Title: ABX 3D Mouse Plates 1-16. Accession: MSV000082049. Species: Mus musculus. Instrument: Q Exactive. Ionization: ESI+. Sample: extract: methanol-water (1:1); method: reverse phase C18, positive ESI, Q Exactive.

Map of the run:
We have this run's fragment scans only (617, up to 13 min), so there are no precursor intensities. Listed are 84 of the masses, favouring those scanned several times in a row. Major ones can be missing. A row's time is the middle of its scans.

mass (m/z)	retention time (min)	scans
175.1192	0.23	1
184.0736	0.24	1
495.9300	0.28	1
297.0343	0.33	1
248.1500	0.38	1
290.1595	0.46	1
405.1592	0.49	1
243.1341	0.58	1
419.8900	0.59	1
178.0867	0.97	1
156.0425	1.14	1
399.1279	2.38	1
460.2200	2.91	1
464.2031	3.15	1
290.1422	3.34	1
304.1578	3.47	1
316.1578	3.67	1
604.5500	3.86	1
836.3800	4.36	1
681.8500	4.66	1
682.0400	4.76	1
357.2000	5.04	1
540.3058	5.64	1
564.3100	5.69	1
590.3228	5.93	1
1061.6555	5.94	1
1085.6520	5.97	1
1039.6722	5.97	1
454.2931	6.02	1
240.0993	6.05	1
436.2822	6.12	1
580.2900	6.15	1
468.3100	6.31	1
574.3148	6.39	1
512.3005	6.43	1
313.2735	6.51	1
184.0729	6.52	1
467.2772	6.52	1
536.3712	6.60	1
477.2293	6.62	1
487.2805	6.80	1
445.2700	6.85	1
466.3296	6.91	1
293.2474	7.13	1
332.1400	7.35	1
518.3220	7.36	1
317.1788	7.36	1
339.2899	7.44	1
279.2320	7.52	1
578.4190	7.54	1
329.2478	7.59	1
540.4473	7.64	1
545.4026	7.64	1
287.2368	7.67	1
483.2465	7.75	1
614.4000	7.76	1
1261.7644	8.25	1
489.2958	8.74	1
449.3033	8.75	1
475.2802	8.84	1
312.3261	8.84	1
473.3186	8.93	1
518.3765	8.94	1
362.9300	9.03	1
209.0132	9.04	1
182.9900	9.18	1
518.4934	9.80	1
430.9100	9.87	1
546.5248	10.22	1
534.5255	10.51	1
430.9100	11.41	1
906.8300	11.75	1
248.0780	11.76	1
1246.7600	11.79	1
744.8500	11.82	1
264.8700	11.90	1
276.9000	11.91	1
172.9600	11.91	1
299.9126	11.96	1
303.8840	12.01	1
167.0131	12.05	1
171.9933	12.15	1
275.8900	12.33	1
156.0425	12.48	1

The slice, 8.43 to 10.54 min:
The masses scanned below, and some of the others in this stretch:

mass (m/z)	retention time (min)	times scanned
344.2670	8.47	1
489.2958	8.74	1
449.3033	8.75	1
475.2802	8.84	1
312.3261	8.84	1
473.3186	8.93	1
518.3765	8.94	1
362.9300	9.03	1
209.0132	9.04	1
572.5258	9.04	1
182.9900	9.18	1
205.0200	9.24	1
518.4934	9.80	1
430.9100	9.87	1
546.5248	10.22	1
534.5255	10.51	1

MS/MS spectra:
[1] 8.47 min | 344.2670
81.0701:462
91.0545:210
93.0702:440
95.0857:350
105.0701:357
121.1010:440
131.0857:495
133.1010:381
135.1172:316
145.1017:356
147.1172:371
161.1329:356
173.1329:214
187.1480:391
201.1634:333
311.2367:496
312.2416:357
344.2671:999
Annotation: Ion formula C23H35O2+; adduct and structure open. The selected precursor is its M+1 isotope peak.

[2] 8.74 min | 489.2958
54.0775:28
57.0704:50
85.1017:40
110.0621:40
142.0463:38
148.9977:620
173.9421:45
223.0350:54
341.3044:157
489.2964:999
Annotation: C23H47NaO7P+; most likely C23H47O7P as [M+Na]+. No structure assigned. Class: Glycerophospholipids.
Peak formulas, by exact mass:
57.0704 C4H9+
85.1017 C6H13+
148.9977 C2H7NaO4P+
223.0350 C5H13NaO6P+
341.3044 C21H41O3+ (C2H6NaO4P lost)
489.2964 C23H47NaO7P+ (precursor)
Ranked candidates for C23H47O7P [M+Na]+:
0.17 CCCCCCCCCCCCCCCCCC(=O)OCC(O)COP(=O)(OC)OC (in silico)
0.06 CCCCCCCCCCCCCCCCCC(=O)OCC(O)COP(=O)(O)OCC (in silico)
0.77 not listed

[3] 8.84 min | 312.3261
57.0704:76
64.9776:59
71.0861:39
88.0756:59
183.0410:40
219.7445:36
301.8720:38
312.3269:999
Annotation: C20H42NO+; most likely C20H41NO as [M+H]+. No structure assigned.
Peak formulas, by exact mass:
57.0704 C4H9+
71.0861 C5H11+
88.0756 C4H10NO+
312.3269 C20H42NO+ (precursor)

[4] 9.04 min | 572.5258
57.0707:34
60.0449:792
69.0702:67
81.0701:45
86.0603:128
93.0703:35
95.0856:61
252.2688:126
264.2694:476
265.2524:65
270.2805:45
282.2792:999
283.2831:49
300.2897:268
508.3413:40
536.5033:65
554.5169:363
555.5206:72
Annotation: Ion formula C34H70NO5+; adduct and structure open.
Peak formulas, by exact mass:
60.0449 C2H6NO+
69.0702 C5H9+
81.0701 C6H9+
86.0603 C4H8NO+
95.0856 C7H11+
252.2688 C17H34N+
264.2694 C18H34N+
265.2524 C18H33O+
270.2805 C17H36NO+
282.2792 C18H36NO+
300.2897 C18H38NO2+
536.5033 C34H66NO3+ (2 H2O lost)
554.5169 C34H68NO4+ (H2O lost)

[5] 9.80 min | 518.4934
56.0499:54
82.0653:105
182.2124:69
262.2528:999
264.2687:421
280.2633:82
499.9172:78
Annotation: ceramide; Cer 34:2;O2; C34H65NO3; [M+H-H2O]+.
Peak formulas, by exact mass:
56.0499 C3H6N+
82.0653 C5H8N+
262.2528 C18H32N+
264.2687 C18H34N+
280.2633 C18H34NO+

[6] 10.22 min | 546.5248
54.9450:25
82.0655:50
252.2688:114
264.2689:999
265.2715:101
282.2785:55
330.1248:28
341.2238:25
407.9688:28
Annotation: The fragments point to ceramide: Cer 18:1;O2/18:1, C36H69NO3, [M+H-H2O]+.
Peak formulas, by exact mass:
82.0655 C5H8N+
252.2688 C17H34N+
264.2689 C18H34N+
282.2785 C18H36NO+

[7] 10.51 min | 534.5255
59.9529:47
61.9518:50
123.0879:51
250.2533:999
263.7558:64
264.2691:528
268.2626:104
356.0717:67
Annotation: ceramide; Cer 35:1;O2; C35H69NO3; [M+H-H2O]+.
Peak formulas, by exact mass:
250.2533 C17H32N+
264.2691 C18H34N+

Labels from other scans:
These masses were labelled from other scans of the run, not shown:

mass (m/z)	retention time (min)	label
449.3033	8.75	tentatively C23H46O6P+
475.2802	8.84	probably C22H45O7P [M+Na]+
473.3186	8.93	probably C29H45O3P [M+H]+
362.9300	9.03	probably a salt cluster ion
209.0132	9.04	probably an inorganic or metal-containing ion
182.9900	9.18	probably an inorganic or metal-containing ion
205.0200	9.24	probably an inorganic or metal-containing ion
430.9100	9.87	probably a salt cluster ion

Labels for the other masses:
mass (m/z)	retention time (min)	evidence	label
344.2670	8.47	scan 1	perhaps an isotope peak of C23H35O2+
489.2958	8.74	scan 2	probably C23H47O7P [M+Na]+
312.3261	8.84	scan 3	probably C20H41NO [M+H]+
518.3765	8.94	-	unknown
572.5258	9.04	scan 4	C34H70NO5+
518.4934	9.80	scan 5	Cer 34:2;O2, C34H65NO3 [M+H-H2O]+
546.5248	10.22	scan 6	Cer 18:1;O2/18:1, C36H69NO3 [M+H-H2O]+
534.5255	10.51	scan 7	Cer 35:1;O2, C35H69NO3 [M+H-H2O]+